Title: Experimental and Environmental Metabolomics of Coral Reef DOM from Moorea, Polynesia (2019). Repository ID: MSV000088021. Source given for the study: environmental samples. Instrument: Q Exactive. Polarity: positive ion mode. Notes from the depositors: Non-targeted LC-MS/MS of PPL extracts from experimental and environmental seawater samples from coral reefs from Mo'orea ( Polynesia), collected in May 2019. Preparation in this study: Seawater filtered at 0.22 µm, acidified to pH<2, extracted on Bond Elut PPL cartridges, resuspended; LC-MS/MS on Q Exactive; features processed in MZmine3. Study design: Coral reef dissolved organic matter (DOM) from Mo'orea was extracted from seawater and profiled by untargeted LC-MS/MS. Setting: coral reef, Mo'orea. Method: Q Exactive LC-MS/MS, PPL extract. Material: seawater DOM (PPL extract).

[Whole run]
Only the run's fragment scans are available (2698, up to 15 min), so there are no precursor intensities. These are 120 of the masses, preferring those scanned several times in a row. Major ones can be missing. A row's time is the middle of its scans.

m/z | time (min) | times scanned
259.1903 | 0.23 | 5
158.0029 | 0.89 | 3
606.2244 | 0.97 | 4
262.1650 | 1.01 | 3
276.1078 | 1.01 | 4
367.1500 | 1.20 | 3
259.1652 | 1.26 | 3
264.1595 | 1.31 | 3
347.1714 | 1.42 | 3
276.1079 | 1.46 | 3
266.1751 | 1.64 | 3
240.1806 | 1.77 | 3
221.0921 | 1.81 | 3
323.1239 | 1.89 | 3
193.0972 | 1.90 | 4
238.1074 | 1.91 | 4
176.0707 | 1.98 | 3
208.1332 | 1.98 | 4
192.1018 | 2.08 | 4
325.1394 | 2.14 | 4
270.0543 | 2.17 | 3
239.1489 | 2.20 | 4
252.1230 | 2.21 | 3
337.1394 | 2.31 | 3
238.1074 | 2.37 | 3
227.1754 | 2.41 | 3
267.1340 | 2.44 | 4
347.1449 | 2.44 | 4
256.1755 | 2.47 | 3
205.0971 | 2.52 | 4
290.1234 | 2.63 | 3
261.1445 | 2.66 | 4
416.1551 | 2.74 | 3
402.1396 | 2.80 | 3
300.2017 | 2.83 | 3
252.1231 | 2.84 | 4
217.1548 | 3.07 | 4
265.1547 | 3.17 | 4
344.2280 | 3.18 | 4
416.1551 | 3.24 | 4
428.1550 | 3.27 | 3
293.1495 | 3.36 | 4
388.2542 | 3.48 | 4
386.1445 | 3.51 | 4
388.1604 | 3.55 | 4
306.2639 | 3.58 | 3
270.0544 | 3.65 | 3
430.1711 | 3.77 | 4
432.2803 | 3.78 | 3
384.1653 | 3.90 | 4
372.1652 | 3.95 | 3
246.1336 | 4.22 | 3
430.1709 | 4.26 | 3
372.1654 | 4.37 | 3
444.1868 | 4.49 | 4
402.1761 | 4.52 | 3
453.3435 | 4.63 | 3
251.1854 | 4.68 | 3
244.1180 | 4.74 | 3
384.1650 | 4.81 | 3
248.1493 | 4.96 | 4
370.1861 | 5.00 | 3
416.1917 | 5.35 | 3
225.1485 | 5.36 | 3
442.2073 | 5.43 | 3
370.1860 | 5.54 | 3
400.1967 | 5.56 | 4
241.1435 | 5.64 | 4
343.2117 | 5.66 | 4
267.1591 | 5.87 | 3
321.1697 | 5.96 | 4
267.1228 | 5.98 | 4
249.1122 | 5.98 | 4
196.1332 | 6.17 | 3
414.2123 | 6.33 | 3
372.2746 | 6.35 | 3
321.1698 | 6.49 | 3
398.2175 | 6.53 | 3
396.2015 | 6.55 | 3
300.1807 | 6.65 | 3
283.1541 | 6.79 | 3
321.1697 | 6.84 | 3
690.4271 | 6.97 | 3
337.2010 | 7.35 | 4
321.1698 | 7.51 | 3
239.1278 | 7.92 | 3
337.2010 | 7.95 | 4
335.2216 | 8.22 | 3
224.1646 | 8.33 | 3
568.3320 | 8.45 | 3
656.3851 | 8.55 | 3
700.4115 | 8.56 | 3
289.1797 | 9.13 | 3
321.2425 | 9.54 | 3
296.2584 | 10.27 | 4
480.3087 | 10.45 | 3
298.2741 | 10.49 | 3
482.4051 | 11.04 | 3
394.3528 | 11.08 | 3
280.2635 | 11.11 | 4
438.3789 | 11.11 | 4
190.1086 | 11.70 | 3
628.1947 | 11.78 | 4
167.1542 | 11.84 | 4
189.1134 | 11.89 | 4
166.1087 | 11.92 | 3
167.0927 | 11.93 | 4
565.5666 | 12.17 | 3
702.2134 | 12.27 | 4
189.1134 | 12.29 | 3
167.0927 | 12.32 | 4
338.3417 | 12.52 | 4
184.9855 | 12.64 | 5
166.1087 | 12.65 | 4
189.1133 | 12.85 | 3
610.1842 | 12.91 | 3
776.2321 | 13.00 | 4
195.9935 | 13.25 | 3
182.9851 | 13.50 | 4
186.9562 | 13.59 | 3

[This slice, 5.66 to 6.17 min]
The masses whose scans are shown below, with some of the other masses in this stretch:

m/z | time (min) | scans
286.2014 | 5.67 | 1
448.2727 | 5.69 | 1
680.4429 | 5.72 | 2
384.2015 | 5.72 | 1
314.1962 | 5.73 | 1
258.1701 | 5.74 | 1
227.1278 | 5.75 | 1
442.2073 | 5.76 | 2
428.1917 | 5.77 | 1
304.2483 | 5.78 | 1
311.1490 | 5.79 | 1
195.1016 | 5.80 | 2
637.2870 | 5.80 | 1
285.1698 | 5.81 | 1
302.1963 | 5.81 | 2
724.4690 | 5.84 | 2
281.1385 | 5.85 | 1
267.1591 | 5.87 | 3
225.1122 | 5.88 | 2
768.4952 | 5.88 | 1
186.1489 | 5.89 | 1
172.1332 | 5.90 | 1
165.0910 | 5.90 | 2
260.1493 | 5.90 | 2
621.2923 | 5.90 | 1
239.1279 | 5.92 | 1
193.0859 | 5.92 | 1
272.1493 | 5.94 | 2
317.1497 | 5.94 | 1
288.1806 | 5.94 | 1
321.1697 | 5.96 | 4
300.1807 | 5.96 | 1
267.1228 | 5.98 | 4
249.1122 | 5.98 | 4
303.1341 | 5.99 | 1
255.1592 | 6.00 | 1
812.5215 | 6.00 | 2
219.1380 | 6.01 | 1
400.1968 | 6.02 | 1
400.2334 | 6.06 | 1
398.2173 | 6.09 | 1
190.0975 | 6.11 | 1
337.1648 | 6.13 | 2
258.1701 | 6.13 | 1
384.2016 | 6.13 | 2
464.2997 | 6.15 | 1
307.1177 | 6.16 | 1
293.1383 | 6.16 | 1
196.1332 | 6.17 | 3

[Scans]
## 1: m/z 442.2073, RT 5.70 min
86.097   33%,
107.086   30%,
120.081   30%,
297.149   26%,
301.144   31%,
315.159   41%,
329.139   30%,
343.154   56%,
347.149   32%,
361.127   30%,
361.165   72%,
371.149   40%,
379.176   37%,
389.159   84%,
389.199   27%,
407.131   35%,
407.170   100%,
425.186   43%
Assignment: The ion is C21H32NO9+. Estimated probability 1.00.
Annotated peaks:
107.086 C8H11+
297.149 C19H21O3+
301.144 C18H21O4+
315.159 C19H23O4+
329.139 C19H21O5+
343.154 C20H23O5+
347.149 C19H23O6+
361.165 C20H25O6+
371.149 C21H23O6+
379.176 C20H27O7+ loss of CH5NO2
389.159 C21H25O7+ loss of 2 H2O + NH3
407.170 C21H27O8+ loss of H2O + NH3

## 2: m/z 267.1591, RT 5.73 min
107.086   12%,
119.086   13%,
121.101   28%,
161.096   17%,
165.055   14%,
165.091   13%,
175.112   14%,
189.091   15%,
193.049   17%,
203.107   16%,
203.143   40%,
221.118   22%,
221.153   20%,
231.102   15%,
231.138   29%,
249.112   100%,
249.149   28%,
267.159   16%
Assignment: The ion is C15H23O4+. Estimated probability 1.00.
Annotated peaks:
107.086 C8H11+ loss of C7H12O4
119.086 C9H11+ loss of C6H12O4
161.096 C11H13O+ loss of C4H10O3
165.055 C9H9O3+ loss of C6H14O
165.091 C10H13O2+ loss of C5H10O2
175.112 C12H15O+ loss of C3H8O3
189.091 C12H13O2+
203.107 C13H15O2+
203.143 C14H19O+ loss of CH2O2 + H2O
221.118 C13H17O3+ loss of C2H6O
221.153 C14H21O2+ loss of CH2O2
231.138 C15H19O2+ loss of 2 H2O
249.149 C15H21O3+ loss of H2O
267.159 C15H23O4+ (precursor)

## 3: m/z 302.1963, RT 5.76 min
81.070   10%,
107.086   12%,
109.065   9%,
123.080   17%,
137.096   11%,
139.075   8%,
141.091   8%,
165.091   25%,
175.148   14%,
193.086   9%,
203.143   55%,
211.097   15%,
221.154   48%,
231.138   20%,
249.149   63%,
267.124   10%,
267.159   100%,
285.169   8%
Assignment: The ion is C15H28NO5+. Estimated probability 1.00.
Annotated peaks:
81.070 C6H9+
107.086 C8H11+ loss of C7H17NO5
109.065 C7H9O+ loss of C8H19NO4
123.080 C8H11O+ loss of C7H17NO4
137.096 C9H13O+ loss of C6H15NO4
139.075 C8H11O2+ loss of C7H17NO3
141.091 C8H13O2+ loss of C7H15NO3
165.091 C10H13O2+
175.148 C13H19+
203.143 C14H19O+
221.154 C14H21O2+
231.138 C15H19O2+
249.149 C15H21O3+ loss of 2 H2O + NH3
267.159 C15H23O4+ loss of H2O + NH3
285.169 C15H25O5+ loss of NH3

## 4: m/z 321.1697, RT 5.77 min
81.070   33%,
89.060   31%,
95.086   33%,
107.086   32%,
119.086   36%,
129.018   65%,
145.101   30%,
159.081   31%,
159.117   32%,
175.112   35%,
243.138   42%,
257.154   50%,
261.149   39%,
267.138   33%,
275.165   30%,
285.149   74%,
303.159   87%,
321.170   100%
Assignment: The ion is C18H25O5+. Estimated probability 1.00.
Annotated peaks:
81.070 C6H9+
95.086 C7H11+
107.086 C8H11+
119.086 C9H11+
129.018 C5H5O4+ loss of C13H20O
145.101 C11H13+ loss of C7H12O5
159.081 C11H11O+ loss of C7H14O4
159.117 C12H15+ loss of C6H10O5
175.112 C12H15O+ loss of C6H10O4
243.138 C16H19O2+ loss of C2H6O3
257.154 C17H21O2+ loss of CH2O2 + H2O
261.149 C16H21O3+ loss of C2H4O2
267.138 C18H19O2+ loss of 3 H2O
275.165 C17H23O3+ loss of CH2O2
285.149 C18H21O3+ loss of 2 H2O
303.159 C18H23O4+ loss of H2O
321.170 C18H25O5+ (precursor)

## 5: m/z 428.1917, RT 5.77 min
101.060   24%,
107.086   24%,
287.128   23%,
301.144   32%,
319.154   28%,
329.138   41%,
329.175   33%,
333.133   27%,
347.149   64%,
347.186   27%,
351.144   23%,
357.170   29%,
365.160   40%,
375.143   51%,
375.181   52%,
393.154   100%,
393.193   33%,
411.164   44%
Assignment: C20H30NO9+; most likely C20H26O9 as [M+NH4]+. No structure assigned. Estimated probability 0.95.
Annotated peaks:
101.060 C5H9O2+
107.086 C8H11+
287.128 C17H19O4+
301.144 C18H21O4+
319.154 C18H23O5+ loss of C2H7NO4
329.138 C19H21O5+
333.133 C18H21O6+
347.149 C19H23O6+
351.144 C18H23O7+ loss of C2H7NO2
365.160 C19H25O7+ loss of CH5NO2
375.143 C20H23O7+ loss of 2 H2O + NH3
393.154 C20H25O8+ loss of H2O + NH3

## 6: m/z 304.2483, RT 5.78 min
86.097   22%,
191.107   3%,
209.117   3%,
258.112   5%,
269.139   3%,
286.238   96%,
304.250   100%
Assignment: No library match. Formula candidates: C16H34NO4+ 0.93. Top candidate: [M+H]+ of C16H33NO4. Assuming C16H34NO4+: fragment formulas: 286.238 C16H32NO3+, 86.097 C5H12N+. Precursor loses H2O to 286.238.

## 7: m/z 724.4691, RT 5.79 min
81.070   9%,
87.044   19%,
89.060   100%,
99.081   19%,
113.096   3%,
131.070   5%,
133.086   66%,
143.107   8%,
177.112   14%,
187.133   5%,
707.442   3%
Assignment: C32H70NO16+; most likely C32H66O16 as [M+NH4]+. No structure assigned. Estimated probability 0.80.
Annotated peaks:
81.070 C6H9+
87.044 C4H7O2+
89.060 C4H9O2+
99.081 C6H11O+
131.070 C6H11O3+
133.086 C6H13O3+
143.107 C8H15O2+
177.112 C8H17O4+
187.133 C10H19O3+

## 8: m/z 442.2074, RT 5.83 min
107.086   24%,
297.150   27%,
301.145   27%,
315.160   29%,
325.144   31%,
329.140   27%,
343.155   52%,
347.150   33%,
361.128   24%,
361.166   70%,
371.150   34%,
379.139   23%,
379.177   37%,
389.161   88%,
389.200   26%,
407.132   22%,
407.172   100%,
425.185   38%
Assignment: C21H32NO9+; most likely C21H28O9 as [M+NH4]+. No structure assigned.

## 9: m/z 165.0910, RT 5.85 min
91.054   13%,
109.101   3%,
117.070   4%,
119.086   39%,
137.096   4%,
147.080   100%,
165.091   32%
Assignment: The ion is C10H13O2+. Estimated probability 1.00.
Annotated peaks:
91.054 C7H7+ loss of C3H6O2
119.086 C9H11+ loss of CH2O2
147.080 C10H11O+ loss of H2O
165.091 C10H13O2+ (precursor)

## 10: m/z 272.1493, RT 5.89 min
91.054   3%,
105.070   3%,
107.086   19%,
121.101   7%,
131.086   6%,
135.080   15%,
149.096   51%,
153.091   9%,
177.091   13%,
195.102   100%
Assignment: The ion is C13H22NO5+. Estimated probability 1.00.
Annotated peaks:
107.086 C8H11+ loss of C5H11NO5
131.086 C10H11+
135.080 C9H11O+ loss of C4H11NO4
149.096 C10H13O+ loss of C3H9NO4
153.091 C9H13O2+ loss of C4H9NO3
177.091 C11H13O2+
195.102 C11H15O3+ loss of C2H7NO2

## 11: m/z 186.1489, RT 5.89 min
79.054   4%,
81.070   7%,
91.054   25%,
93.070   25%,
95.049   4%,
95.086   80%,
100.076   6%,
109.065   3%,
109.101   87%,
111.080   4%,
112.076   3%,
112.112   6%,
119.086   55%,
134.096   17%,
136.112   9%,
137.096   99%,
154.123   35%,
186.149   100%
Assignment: The ion is C10H20NO2+. Estimated probability 1.00.
Annotated peaks:
79.054 C6H7+
81.070 C6H9+ loss of C4H11NO2
91.054 C7H7+
93.070 C7H9+
95.086 C7H11+ loss of C3H9NO2
100.076 C5H10NO+ loss of C5H10O
109.101 C8H13+ loss of C2H7NO2
112.112 C7H14N+ loss of C3H6O2
119.086 C9H11+
134.096 C9H12N+
136.112 C9H14N+
137.096 C9H13O+
154.123 C9H16NO+ loss of CH4O
186.149 C10H20NO2+ (precursor)

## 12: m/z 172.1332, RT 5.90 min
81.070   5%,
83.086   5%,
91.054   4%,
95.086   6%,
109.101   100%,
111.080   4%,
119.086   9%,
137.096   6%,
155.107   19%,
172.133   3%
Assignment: C9H18NO2+; most likely C9H14O2 as [M+NH4]+. No structure assigned. Estimated probability 0.83.
Annotated peaks:
81.070 C6H9+ loss of C3H9NO2
83.086 C6H11+ loss of C3H7NO2
95.086 C7H11+ loss of C2H7NO2
109.101 C8H13+ loss of CH5NO2
111.080 C7H11O+ loss of C2H7NO
119.086 C9H11+ loss of 2 H2O + NH3
137.096 C9H13O+ loss of H2O + NH3
155.107 C9H15O2+ loss of NH3
172.133 C9H18NO2+ (precursor)

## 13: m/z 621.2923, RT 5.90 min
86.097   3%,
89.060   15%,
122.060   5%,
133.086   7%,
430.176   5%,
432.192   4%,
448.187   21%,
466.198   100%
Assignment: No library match. Formula candidates: C33H41N4O8+ 0.15. Fragments with one fitting formula: 133.086 C6H13O3+, 122.060 C7H8NO+, 89.060 C4H9O2+.

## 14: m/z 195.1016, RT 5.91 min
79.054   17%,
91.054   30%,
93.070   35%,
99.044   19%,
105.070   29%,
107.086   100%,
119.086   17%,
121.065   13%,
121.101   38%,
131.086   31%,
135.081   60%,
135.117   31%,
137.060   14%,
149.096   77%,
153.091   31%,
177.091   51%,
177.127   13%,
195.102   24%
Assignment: The ion is C11H15O3+. Estimated probability 0.99.
Annotated peaks:
79.054 C6H7+ loss of C5H8O3
91.054 C7H7+ loss of C4H8O3
93.070 C7H9+ loss of C4H6O3
99.044 C5H7O2+ loss of C6H8O
105.070 C8H9+ loss of C3H6O3
107.086 C8H11+ loss of C3H4O3
119.086 C9H11+ loss of C2H4O3
121.065 C8H9O+ loss of C3H6O2
131.086 C10H11+ loss of CH2O2 + H2O
135.081 C9H11O+ loss of C2H4O2
137.060 C8H9O2+ loss of C3H6O
149.096 C10H13O+ loss of CH2O2
153.091 C9H13O2+ loss of C2H2O
177.091 C11H13O2+ loss of H2O
195.102 C11H15O3+ (precursor)

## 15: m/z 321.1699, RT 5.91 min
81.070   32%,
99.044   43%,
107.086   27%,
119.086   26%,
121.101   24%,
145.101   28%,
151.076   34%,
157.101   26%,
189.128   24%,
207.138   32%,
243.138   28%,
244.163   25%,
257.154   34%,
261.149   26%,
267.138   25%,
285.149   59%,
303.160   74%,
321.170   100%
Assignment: The ion is C18H25O5+. Estimated probability 0.99.
Annotated peaks:
81.070 C6H9+
99.044 C5H7O2+
107.086 C8H11+
119.086 C9H11+
145.101 C11H13+ loss of C7H12O5
151.076 C9H11O2+ loss of C9H14O3
157.101 C12H13+ loss of C6H12O5
189.128 C13H17O+ loss of C5H8O4
207.138 C13H19O2+ loss of C5H6O3
243.138 C16H19O2+ loss of C2H6O3
257.154 C17H21O2+ loss of CH2O2 + H2O
261.149 C16H21O3+ loss of C2H4O2
267.138 C18H19O2+ loss of 3 H2O
285.149 C18H21O3+ loss of 2 H2O
303.160 C18H23O4+ loss of H2O
321.170 C18H25O5+ (precursor)

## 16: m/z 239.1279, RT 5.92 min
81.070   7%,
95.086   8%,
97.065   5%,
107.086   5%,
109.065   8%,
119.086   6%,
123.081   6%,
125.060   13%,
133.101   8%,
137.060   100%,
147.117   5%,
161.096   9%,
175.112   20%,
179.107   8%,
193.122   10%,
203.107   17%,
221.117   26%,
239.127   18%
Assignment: The ion is C13H19O4+. Estimated probability 1.00.
Annotated peaks:
81.070 C6H9+ loss of C7H10O4
95.086 C7H11+ loss of C6H8O4
97.065 C6H9O+ loss of C7H10O3
107.086 C8H11+ loss of C5H8O4
109.065 C7H9O+ loss of C6H10O3
119.086 C9H11+ loss of C4H8O4
123.081 C8H11O+ loss of C5H8O3
125.060 C7H9O2+ loss of C6H10O2
133.101 C10H13+ loss of C3H6O4
137.060 C8H9O2+ loss of C5H10O2
147.117 C11H15+ loss of C2H4O4
161.096 C11H13O+ loss of C2H6O3
175.112 C12H15O+ loss of CH2O2 + H2O
179.107 C11H15O2+ loss of C2H4O2
193.122 C12H17O2+ loss of CH2O2
203.107 C13H15O2+ loss of 2 H2O
221.117 C13H17O3+ loss of H2O
239.127 C13H19O4+ (precursor)

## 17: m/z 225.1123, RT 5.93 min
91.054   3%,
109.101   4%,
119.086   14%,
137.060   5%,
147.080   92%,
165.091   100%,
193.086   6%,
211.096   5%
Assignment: The ion is C12H17O4+. Estimated probability 1.00.
Annotated peaks:
119.086 C9H11+ loss of C3H6O4
137.060 C8H9O2+ loss of C4H8O2
147.080 C10H11O+ loss of C2H6O3
165.091 C10H13O2+ loss of C2H4O2
193.086 C11H13O3+ loss of CH4O
211.096 C11H15O4+ loss of CH2

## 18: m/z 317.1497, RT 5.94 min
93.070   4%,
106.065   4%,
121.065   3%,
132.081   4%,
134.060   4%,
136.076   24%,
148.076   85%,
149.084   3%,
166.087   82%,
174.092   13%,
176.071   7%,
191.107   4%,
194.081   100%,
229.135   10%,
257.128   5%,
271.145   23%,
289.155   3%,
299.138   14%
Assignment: The ion is C17H21N2O4+. Estimated probability 0.99.
Annotated peaks:
132.081 C9H10N+ loss of C8H11NO4
134.060 C8H8NO+ loss of C9H13NO3
136.076 C8H10NO+ loss of C9H11NO3
148.076 C9H10NO+ loss of C8H11NO3
166.087 C9H12NO2+ loss of C8H9NO2
174.092 C11H12NO+ loss of C6H9NO3
176.071 C10H10NO2+ loss of C7H11NO2
194.081 C10H12NO3+ loss of C7H9NO
257.128 C15H17N2O2+ loss of C2H4O2
271.145 C16H19N2O2+ loss of CH2O2
299.138 C17H19N2O3+ loss of H2O

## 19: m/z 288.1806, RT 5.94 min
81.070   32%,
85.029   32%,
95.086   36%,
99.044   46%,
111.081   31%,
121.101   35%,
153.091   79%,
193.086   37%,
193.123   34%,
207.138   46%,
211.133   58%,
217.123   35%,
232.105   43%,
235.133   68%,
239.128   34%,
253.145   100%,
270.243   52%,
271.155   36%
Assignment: The ion is C14H26NO5+. Estimated probability 0.99.
Annotated peaks:
81.070 C6H9+
85.029 C4H5O2+
95.086 C7H11+ loss of C7H15NO5
99.044 C5H7O2+ loss of C9H19NO3
111.081 C7H11O+ loss of C7H15NO4
153.091 C9H13O2+ loss of C5H13NO3
193.086 C11H13O3+
193.123 C12H17O2+
207.138 C13H19O2+
211.133 C12H19O3+ loss of C2H7NO2
217.123 C14H17O2+
235.133 C14H19O3+ loss of 2 H2O + NH3
239.128 C13H19O4+

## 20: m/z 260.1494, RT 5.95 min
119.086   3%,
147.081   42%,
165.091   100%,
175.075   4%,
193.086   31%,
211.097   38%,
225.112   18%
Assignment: The ion is C12H22NO5+. Estimated probability 1.00.
Annotated peaks:
147.081 C10H11O+
165.091 C10H13O2+
193.086 C11H13O3+
211.097 C11H15O4+
225.112 C12H17O4+ loss of H2O + NH3

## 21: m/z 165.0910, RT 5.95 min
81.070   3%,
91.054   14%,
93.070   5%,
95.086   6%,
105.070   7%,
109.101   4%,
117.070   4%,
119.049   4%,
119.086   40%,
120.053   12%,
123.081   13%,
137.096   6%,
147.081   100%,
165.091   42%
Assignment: The ion is C10H13O2+. Estimated probability 1.00.
Annotated peaks:
91.054 C7H7+ loss of C3H6O2
93.070 C7H9+ loss of C3H4O2
95.086 C7H11+ loss of C3H2O2
105.070 C8H9+ loss of C2H4O2
119.049 C8H7O+ loss of C2H6O
119.086 C9H11+ loss of CH2O2
123.081 C8H11O+ loss of C2H2O
137.096 C9H13O+ loss of CO
147.081 C10H11O+ loss of H2O
165.091 C10H13O2+ (precursor)

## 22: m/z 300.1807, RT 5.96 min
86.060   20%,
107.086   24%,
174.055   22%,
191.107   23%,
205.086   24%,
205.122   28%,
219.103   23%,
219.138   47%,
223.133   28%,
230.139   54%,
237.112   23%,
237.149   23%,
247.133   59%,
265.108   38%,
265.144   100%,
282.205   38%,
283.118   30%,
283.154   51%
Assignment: The ion is C15H26NO5+. Estimated probability 1.00.
Annotated peaks:
107.086 C8H11+ loss of C7H15NO5
191.107 C12H15O2+
205.086 C12H13O3+
205.122 C13H17O2+
219.138 C14H19O2+
223.133 C13H19O3+ loss of C2H7NO2
230.139 C11H20NO4+ loss of C4H6O
237.112 C13H17O4+
237.149 C14H21O3+ loss of CH5NO2
247.133 C15H19O3+ loss of 2 H2O + NH3
265.144 C15H21O4+ loss of H2O + NH3
283.154 C15H23O5+ loss of NH3

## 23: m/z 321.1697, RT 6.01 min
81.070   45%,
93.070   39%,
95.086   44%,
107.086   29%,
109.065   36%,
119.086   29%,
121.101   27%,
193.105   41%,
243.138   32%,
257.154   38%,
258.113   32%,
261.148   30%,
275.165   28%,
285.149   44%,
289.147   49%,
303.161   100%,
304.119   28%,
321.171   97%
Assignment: The ion is C18H25O5+. Estimated probability 1.00.
Annotated peaks:
81.070 C6H9+
93.070 C7H9+
95.086 C7H11+
107.086 C8H11+
109.065 C7H9O+
119.086 C9H11+
243.138 C16H19O2+ loss of C2H6O3
257.154 C17H21O2+ loss of CH2O2 + H2O
261.148 C16H21O3+ loss of C2H4O2
275.165 C17H23O3+ loss of CH2O2
285.149 C18H21O3+ loss of 2 H2O
321.171 C18H25O5+ (precursor)

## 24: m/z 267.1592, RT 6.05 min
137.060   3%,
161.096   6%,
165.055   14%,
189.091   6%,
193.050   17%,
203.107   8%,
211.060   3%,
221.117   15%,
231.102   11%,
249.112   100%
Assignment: The ion is C15H23O4+. Some main peaks are unassigned, so the spectrum may be mixed.

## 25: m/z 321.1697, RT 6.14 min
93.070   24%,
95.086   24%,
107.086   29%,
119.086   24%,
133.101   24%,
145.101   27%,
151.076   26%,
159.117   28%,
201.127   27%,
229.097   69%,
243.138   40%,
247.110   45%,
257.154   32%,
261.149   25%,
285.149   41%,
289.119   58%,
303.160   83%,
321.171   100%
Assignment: The ion is C18H25O5+. Estimated probability 0.91.
Annotated peaks:
93.070 C7H9+
95.086 C7H11+
107.086 C8H11+
119.086 C9H11+
133.101 C10H13+ loss of C8H12O5
145.101 C11H13+ loss of C7H12O5
151.076 C9H11O2+ loss of C9H14O3
159.117 C12H15+ loss of C6H10O5
201.127 C14H17O+ loss of C4H8O4
243.138 C16H19O2+ loss of C2H6O3
257.154 C17H21O2+ loss of CH2O2 + H2O
261.149 C16H21O3+ loss of C2H4O2
285.149 C18H21O3+ loss of 2 H2O
303.160 C18H23O4+ loss of H2O
321.171 C18H25O5+ (precursor)

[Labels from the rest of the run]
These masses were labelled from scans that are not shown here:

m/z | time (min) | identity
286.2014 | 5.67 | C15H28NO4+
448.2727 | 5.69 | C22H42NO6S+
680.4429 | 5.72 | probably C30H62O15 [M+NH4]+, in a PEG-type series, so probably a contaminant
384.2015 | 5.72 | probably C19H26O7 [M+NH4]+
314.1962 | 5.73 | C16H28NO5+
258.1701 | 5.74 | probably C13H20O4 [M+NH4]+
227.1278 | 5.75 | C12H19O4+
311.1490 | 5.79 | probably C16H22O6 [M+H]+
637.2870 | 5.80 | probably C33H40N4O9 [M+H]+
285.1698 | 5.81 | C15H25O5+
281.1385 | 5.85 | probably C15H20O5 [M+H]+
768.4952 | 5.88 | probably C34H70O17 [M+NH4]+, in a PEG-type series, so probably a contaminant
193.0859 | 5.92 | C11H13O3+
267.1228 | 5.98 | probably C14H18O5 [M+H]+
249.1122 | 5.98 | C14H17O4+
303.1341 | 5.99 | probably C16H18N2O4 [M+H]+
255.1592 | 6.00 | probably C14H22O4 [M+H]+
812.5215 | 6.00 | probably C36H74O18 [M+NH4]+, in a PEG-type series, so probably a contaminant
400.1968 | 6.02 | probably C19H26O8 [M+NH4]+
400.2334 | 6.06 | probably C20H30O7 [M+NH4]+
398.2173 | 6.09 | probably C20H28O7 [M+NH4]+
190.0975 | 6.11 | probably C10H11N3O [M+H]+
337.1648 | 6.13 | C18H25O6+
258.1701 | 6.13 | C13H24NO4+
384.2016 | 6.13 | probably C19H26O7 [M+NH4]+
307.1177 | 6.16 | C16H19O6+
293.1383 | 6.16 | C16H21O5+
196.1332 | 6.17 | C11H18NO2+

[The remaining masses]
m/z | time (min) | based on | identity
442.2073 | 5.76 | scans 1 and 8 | probably C21H28O9 [M+NH4]+
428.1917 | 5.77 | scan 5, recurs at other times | probably C20H26O9 [M+NH4]+ (perhaps background, or a peak's tail)
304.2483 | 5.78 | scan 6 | no label
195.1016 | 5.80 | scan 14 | C11H15O3+
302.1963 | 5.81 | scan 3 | C15H28NO5+
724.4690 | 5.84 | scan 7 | probably C32H66O16 [M+NH4]+, in a PEG-type series, so probably a contaminant
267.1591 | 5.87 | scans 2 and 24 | C15H23O4+
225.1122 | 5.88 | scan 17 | C12H17O4+
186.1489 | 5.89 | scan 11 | C10H20NO2+
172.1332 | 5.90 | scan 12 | probably C9H14O2 [M+NH4]+
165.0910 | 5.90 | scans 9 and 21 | C10H13O2+
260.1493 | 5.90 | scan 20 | C12H22NO5+
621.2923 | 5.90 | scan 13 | no label
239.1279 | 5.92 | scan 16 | C13H19O4+
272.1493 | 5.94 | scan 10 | C13H22NO5+
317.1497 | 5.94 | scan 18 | C17H21N2O4+
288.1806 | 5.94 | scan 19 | C14H26NO5+
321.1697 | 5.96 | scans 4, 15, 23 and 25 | C18H25O5+
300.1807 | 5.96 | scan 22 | C15H26NO5+
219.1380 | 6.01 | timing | probably [M+H-2H2O]+ of the molecule that gives 255.1592 (C14H22O4)
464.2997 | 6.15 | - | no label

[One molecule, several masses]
- At 6.00 min, 2 masses probably come from one molecule, C14H22O4: 255.1592 [M+H]+ and 219.1380 [M+H-2H2O]+.